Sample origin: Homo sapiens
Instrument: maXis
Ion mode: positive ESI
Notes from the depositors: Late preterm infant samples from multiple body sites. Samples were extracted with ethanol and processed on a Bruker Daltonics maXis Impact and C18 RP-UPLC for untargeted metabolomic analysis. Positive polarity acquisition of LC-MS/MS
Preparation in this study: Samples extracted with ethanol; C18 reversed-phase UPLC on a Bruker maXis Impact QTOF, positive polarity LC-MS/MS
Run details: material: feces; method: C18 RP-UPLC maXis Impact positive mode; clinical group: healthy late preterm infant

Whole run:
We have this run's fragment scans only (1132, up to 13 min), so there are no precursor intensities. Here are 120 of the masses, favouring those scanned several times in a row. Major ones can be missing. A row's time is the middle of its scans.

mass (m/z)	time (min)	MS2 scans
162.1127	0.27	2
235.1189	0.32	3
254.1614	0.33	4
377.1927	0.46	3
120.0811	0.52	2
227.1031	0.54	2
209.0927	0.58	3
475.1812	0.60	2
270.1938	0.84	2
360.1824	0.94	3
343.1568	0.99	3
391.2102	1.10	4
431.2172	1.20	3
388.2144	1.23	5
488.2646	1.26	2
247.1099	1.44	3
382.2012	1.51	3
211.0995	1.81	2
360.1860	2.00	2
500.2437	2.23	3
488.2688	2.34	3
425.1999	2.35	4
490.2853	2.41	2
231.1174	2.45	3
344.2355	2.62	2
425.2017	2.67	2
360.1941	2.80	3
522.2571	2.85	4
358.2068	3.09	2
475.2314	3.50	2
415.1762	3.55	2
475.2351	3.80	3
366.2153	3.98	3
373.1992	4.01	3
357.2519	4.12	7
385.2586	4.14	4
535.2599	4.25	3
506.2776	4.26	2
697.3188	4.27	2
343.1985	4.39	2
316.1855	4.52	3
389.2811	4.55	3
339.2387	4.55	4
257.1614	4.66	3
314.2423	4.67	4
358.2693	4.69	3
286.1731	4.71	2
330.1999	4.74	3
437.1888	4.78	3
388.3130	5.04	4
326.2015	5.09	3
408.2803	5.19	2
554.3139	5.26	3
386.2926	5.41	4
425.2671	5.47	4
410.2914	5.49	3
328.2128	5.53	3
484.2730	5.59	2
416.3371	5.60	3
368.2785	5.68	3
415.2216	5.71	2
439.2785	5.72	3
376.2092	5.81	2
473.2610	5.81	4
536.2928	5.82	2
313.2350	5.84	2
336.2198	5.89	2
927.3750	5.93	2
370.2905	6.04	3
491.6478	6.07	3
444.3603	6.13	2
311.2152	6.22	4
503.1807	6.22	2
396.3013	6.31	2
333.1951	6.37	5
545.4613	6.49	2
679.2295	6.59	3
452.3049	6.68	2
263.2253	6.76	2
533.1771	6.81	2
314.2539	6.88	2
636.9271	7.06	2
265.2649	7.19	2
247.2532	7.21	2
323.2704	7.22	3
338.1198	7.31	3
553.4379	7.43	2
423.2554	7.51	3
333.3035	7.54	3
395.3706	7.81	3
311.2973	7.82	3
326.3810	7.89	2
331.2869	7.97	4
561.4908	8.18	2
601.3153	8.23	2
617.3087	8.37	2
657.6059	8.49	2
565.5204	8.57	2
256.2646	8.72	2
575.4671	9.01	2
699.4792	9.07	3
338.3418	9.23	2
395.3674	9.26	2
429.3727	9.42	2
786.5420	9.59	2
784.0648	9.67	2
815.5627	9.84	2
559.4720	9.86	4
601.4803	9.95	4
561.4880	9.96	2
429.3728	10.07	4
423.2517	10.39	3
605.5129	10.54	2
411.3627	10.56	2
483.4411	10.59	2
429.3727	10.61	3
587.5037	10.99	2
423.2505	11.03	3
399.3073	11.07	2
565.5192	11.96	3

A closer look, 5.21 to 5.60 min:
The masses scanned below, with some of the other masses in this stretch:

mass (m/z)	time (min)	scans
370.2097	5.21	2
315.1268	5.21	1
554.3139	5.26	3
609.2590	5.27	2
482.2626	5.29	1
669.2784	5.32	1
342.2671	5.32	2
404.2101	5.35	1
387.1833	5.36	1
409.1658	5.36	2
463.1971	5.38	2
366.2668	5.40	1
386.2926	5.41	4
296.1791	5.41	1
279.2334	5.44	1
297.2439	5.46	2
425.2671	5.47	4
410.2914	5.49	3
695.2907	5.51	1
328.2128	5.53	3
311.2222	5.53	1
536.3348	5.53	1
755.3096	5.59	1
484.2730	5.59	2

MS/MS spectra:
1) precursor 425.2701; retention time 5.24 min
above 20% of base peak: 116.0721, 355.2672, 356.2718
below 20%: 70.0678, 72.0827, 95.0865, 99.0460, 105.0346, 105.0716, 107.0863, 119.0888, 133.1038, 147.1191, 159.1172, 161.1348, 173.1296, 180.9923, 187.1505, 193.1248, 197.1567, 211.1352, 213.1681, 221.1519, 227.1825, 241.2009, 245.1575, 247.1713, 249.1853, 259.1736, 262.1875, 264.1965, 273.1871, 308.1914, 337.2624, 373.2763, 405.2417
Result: Ion formula probably C22H37N2O6+. The call may need more than this one scan. Some main peaks are unassigned, so the spectrum may be mixed.

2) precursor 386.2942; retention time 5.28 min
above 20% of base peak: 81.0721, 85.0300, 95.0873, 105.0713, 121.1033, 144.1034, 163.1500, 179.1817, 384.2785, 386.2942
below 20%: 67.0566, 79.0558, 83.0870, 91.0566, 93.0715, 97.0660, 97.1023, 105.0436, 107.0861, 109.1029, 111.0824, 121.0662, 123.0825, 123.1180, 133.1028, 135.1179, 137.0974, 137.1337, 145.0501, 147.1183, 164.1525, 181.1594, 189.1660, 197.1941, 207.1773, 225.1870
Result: A weak lead: CAR 14:1;O, C21H39NO5, [M+H]+. This scan alone may not settle the call. (p = 0.60).
Peak assignments: 79.0558 C6H7+; 83.0870 C6H11+; 85.0300 C4H5O2+; 93.0715 C7H9+; 95.0873 C7H11+; 97.0660 C6H9O+; 97.1023 C7H13+; 105.0713 C8H9+; 107.0861 C8H11+; 109.1029 C8H13+; 111.0824 C7H11O+; 121.0662 C8H9O+; 121.1033 C9H13+; 123.0825 C8H11O+; 123.1180 C9H15+; 133.1028 C10H13+; 135.1179 C10H15+; 137.0974 C9H13O+; 137.1337 C10H17+; 144.1034 C7H14NO2+; 145.0501 C6H9O4+; 147.1183 C11H15+; 163.1500 C12H19+; 179.1817 C13H23+; 181.1594 C12H21O+; 189.1660 C14H21+; 207.1773 C14H23O+; 225.1870 C14H25O2+; 386.2942 C21H40NO5+ (precursor)

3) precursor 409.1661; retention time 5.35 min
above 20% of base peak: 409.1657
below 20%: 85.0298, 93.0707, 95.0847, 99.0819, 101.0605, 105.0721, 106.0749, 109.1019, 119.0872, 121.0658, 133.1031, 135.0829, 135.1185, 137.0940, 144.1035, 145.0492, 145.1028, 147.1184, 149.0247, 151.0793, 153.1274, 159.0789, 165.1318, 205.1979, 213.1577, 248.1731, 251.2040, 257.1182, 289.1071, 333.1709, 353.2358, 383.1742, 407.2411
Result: Ion formula probably C22H26NaO6+. This scan alone may not settle the call. (p = 0.71).
Peak assignments: 85.0298 C4H5O2+; 93.0707 C7H9+; 99.0819 C6H11O+; 101.0605 C5H9O2+; 105.0721 C8H9+; 109.1019 C8H13+; 119.0872 C9H11+; 121.0658 C8H9O+; 133.1031 C10H13+; 135.1185 C10H15+; 137.0940 C7H14NaO+; 145.1028 C11H13+; 147.1184 C11H15+; 149.0247 C8H5O3+; 153.1274 C10H17O+; 159.0789 C9H12NaO+; 409.1657 C22H26NaO6+ (precursor)
Structure candidates for C22H26O6 [M+Na]+, most likely first: Cc1cccc(C2OC3COC(c4cccc(C)c4)OC3C(C(O)CO)O2)c1, p=12%; other, p=88%

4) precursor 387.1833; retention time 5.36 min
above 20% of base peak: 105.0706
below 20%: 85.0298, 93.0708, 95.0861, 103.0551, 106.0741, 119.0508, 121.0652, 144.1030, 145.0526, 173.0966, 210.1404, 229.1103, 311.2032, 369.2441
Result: C22H27O6+; most likely C22H26O6 as [M+H]+. No structure assigned. (p = 0.89).
Peak assignments: 85.0298 C4H5O2+; 93.0708 C7H9+; 105.0706 C8H9+; 121.0652 C8H9O+; 229.1103 C11H17O5+
Structure candidates for C22H26O6 [M+H]+, most likely first: Cc1ccc(C2OC3COC(c4ccc(C)cc4)OC3C(C(O)CO)O2)cc1, p=51%; Cc1ccc(C2OCC(C3OC(c4ccc(C)cc4)OC3C(O)CO)O2)cc1, p=5%; Cc1ccc(C2OCC(C(O)C(O)C3COC(c4ccc(C)cc4)O3)O2)cc1, p=4%; other, p=40%

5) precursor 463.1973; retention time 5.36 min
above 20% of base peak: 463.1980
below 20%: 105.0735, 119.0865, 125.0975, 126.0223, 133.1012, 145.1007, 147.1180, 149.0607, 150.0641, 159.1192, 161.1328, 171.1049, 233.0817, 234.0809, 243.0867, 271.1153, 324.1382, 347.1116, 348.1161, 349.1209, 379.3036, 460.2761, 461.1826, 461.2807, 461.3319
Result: C22H32NaO9+; most likely C22H32O9 as [M+Na]+. No structure assigned. (p = 0.72).
Peak assignments: 147.1180 C11H15+; 149.0607 C9H9O2+; 347.1116 C16H20NaO7+; 463.1980 C22H32NaO9+ (precursor)

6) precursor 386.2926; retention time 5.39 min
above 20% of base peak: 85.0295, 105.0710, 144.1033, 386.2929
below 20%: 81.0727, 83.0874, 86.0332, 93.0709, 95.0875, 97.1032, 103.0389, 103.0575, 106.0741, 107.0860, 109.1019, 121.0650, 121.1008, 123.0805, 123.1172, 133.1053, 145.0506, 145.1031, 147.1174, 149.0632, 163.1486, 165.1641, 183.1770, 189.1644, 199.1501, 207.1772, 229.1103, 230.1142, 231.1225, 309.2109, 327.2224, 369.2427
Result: acylcarnitine; CAR 14:1;O; C21H39NO5; [M+H]+.
Peak assignments: 85.0295 C4H5O2+; 93.0709 C7H9+; 95.0875 C7H11+; 105.0710 C8H9+; 107.0860 C8H11+; 109.1019 C8H13+; 121.0650 C8H9O+; 123.1172 C9H15+; 144.1033 C7H14NO2+; 145.0506 C6H9O4+; 145.1031 C11H13+; 165.1641 C12H21+; 183.1770 C12H23O+; 189.1644 C14H21+; 229.1103 C11H17O5+; 386.2929 C21H40NO5+ (precursor)

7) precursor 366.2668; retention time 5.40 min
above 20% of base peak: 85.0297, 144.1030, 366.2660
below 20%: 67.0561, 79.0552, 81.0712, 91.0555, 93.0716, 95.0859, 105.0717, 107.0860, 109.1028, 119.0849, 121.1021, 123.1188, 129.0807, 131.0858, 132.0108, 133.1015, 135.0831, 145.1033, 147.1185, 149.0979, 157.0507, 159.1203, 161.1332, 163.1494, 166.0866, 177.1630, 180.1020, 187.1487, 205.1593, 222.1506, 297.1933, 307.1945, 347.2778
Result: A weak lead: CAR 14:3, C21H35NO4, [M+H]+. (p = 0.62).
Peak assignments: 79.0552 C6H7+; 81.0712 C6H9+; 85.0297 C4H5O2+; 91.0555 C7H7+; 93.0716 C7H9+; 95.0859 C7H11+; 107.0860 C8H11+; 109.1028 C8H13+; 121.1021 C9H13+; 131.0858 C10H11+; 144.1030 C7H14NO2+; 145.1033 C11H13+; 157.0507 C7H9O4+; 161.1332 C12H17+; 163.1494 C12H19+; 180.1020 C10H14NO2+; 187.1487 C14H19+; 205.1593 C14H21O+; 222.1506 C13H20NO2+; 366.2660 C21H36NO4+ (precursor)

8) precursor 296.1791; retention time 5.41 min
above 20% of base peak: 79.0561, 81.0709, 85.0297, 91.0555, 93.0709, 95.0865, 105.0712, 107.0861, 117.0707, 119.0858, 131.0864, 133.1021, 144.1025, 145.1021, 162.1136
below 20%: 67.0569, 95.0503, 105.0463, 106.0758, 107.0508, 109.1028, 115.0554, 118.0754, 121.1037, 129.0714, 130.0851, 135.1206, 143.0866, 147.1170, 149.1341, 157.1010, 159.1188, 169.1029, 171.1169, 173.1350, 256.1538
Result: Low-mass fragments fit 149.1341 C11H17+, 145.1021 C11H13+, 143.0866 C11H11+, 133.1021 C10H13+, 131.0864 C10H11+, 117.0707 C9H9+, 115.0554 C9H7+, 109.1028 C8H13+, 95.0865 C7H11+, 93.0709 C7H9+, 85.0297 C4H5O2+, 81.0709 C6H9+, 79.0561 C6H7+. Formula: undetermined. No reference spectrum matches.

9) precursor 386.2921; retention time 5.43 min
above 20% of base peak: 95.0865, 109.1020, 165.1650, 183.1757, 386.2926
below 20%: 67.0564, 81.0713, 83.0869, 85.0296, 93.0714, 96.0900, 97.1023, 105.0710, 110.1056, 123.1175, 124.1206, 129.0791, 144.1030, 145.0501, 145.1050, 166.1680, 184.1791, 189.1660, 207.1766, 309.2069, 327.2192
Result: C21H40NO5+; most likely C21H39NO5 as [M+H]+. No structure assigned. (p = 0.85).
Peak assignments: 81.0713 C6H9+; 83.0869 C6H11+; 85.0296 C4H5O2+; 95.0865 C7H11+; 97.1023 C7H13+; 109.1020 C8H13+; 123.1175 C9H15+; 144.1030 C7H14NO2+; 145.0501 C6H9O4+; 165.1650 C12H21+; 183.1757 C12H23O+; 327.2192 C18H31O5+ loss of C3H9N; 386.2926 C21H40NO5+ (precursor)

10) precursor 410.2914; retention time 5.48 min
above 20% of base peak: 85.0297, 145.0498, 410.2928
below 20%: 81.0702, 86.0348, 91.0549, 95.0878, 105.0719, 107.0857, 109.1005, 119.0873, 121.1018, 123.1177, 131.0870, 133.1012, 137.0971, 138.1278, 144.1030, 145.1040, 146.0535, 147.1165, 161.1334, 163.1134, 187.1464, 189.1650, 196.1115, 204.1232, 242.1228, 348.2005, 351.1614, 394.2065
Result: [M+H]+ of CAR 16:3;O, C23H39NO5 (rule-based lipid annotation). The places of the oxygens and of any double bond are not determined.
Peak assignments: 81.0702 C6H9+; 85.0297 C4H5O2+; 91.0549 C7H7+; 105.0719 C8H9+; 119.0873 C9H11+; 144.1030 C7H14NO2+; 145.0498 C6H9O4+; 204.1232 C9H18NO4+; 410.2928 C23H40NO5+ (precursor)

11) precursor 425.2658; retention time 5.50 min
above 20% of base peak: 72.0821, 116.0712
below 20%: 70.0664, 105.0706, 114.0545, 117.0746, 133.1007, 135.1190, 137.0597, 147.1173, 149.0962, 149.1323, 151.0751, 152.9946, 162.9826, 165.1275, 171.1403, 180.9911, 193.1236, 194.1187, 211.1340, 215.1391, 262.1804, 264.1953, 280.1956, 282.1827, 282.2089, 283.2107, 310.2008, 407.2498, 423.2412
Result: Low-mass fragments fit 116.0712 C5H10NO2+, 72.0821 C4H10N+, 70.0664 C4H8N+. Commonly read as 70.0664 (proline immonium), though other structures fit. Formula: undetermined. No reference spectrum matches.

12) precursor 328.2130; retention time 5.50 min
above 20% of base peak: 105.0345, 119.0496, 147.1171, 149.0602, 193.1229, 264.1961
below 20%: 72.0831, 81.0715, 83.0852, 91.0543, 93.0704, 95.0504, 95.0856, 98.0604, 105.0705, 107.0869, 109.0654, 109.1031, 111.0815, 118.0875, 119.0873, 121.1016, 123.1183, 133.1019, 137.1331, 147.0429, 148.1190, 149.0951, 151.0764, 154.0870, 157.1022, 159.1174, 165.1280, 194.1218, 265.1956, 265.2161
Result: The ion is C17H30NO5+. (p = 0.99).
Peak assignments: 81.0715 C6H9+; 83.0852 C6H11+; 91.0543 C7H7+; 93.0704 C7H9+; 95.0504 C6H7O+; 95.0856 C7H11+; 98.0604 C5H8NO+; 105.0345 C7H5O+; 105.0705 C8H9+; 107.0869 C8H11+; 109.0654 C7H9O+; 109.1031 C8H13+; 111.0815 C7H11O+; 118.0875 C5H12NO2+; 119.0496 C8H7O+; 119.0873 C9H11+; 121.1016 C9H13+; 123.1183 C9H15+; 133.1019 C10H13+; 137.1331 C10H17+; 147.0429 C9H7O2+; 147.1171 C11H15+; 149.0602 C9H9O2+; 149.0951 C10H13O+; 151.0764 C9H11O2+; 154.0870 C8H12NO2+; 157.1022 C12H13+; 159.1174 C12H15+; 165.1280 C11H17O+; 193.1229 C12H17O2+; 264.1961 C16H26NO2+ loss of CH2O2 + H2O

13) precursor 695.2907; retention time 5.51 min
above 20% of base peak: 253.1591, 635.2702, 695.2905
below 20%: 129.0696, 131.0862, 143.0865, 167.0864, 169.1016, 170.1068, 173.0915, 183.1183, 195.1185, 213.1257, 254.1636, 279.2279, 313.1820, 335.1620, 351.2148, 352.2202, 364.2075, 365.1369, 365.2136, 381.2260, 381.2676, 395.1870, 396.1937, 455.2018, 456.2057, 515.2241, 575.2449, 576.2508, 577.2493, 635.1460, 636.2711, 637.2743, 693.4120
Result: C32H48NaO15+; most likely C32H48O15 as [M+Na]+. No structure assigned. This scan alone may not settle the call. (p = 0.75).
Peak assignments: 131.0862 C10H11+; 167.0864 C13H11+; 169.1016 C13H13+; 195.1185 C15H15+; 381.2676 C22H37O5+; 455.2018 C24H32NaO7+; 515.2241 C26H36NaO9+; 635.2702 C30H44NaO13+ loss of C2H4O2; 695.2905 C32H48NaO15+ (precursor)

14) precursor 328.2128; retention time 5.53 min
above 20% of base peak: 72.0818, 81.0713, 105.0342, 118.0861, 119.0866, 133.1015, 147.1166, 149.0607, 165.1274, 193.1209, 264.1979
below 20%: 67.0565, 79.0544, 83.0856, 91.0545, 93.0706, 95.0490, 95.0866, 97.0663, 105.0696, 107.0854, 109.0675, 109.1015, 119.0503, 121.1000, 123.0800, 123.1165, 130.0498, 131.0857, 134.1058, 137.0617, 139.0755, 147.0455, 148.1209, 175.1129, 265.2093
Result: The ion is C17H30NO5+. (p = 0.99). Likely class: Carboxylic acids and derivatives.
Peak assignments: 72.0818 C4H10N+; 79.0544 C6H7+; 81.0713 C6H9+; 83.0856 C6H11+; 91.0545 C7H7+; 93.0706 C7H9+; 95.0490 C6H7O+; 95.0866 C7H11+; 97.0663 C6H9O+; 105.0342 C7H5O+; 105.0696 C8H9+; 107.0854 C8H11+; 109.1015 C8H13+; 118.0861 C5H12NO2+; 119.0503 C8H7O+; 121.1000 C9H13+; 123.0800 C8H11O+; 123.1165 C9H15+; 130.0498 C5H8NO3+; 131.0857 C10H11+; 133.1015 C10H13+; 137.0617 C8H9O2+; 139.0755 C8H11O2+; 147.0455 C9H7O2+; 147.1166 C11H15+; 149.0607 C9H9O2+; 165.1274 C11H17O+; 175.1129 C12H15O+; 193.1209 C12H17O2+; 264.1979 C16H26NO2+ loss of CH2O2 + H2O

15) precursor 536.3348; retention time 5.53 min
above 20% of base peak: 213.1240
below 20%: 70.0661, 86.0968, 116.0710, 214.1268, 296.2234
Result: Ion formula probably C28H46N3O7+. (p = 0.68).
Peak assignments: 70.0661 C4H8N+; 86.0968 C5H12N+; 116.0710 C5H10NO2+; 213.1240 C10H17N2O3+

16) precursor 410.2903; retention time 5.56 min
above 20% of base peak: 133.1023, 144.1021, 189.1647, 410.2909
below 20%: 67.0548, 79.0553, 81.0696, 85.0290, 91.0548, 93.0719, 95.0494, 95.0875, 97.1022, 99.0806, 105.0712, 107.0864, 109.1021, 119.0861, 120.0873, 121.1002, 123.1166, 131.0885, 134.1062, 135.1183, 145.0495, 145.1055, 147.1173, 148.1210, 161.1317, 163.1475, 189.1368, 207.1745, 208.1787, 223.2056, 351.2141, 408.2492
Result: CAR 16:3;O, C23H39NO5, [M+H]+; acylcarnitine by its class-specific fragments.
Peak assignments: 67.0548 C5H7+; 79.0553 C6H7+; 81.0696 C6H9+; 85.0290 C4H5O2+; 91.0548 C7H7+; 93.0719 C7H9+; 95.0494 C6H7O+; 95.0875 C7H11+; 97.1022 C7H13+; 99.0806 C6H11O+; 105.0712 C8H9+; 107.0864 C8H11+; 109.1021 C8H13+; 119.0861 C9H11+; 121.1002 C9H13+; 123.1166 C9H15+; 133.1023 C10H13+; 135.1183 C10H15+; 144.1021 C7H14NO2+; 145.0495 C6H9O4+; 147.1173 C11H15+; 161.1317 C12H17+; 163.1475 C12H19+; 189.1647 C14H21+; 207.1745 C14H23O+; 223.2056 C15H27O+; 410.2909 C23H40NO5+ (precursor)

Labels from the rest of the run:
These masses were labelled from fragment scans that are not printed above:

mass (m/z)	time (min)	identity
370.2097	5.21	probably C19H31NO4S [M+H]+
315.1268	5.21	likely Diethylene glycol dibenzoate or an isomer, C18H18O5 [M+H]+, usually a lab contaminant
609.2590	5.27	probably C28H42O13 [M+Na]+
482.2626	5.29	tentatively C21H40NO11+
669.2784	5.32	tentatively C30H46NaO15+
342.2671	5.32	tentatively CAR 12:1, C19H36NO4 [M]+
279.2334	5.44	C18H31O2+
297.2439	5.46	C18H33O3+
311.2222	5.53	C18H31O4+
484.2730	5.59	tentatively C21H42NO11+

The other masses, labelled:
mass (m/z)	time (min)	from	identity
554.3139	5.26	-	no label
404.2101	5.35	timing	probably [M+NH4]+ of the molecule that gives 387.1833 (C22H26O6)
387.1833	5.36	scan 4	probably C22H26O6 [M+H]+
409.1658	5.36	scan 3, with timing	probably [M+Na]+ of the molecule that gives 387.1833 (C22H26O6)
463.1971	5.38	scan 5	probably C22H32O9 [M+Na]+
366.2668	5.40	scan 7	tentatively CAR 14:3, C21H35NO4 [M+H]+
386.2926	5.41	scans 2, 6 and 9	CAR 14:1;O, C21H39NO5 [M+H]+
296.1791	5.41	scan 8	no label
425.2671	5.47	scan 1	tentatively C22H37N2O6+ (the spectrum may be mixed)
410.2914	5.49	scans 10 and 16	CAR 16:3;O, C23H39NO5 [M+H]+
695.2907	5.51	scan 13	probably C32H48O15 [M+Na]+
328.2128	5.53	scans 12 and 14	C17H30NO5+
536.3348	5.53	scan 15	tentatively C28H46N3O7+
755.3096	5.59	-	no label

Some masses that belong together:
- At 5.36 min, 3 masses probably come from one molecule, C22H26O6: 387.1833 [M+H]+, 409.1658 [M+Na]+ and 404.2101 [M+NH4]+.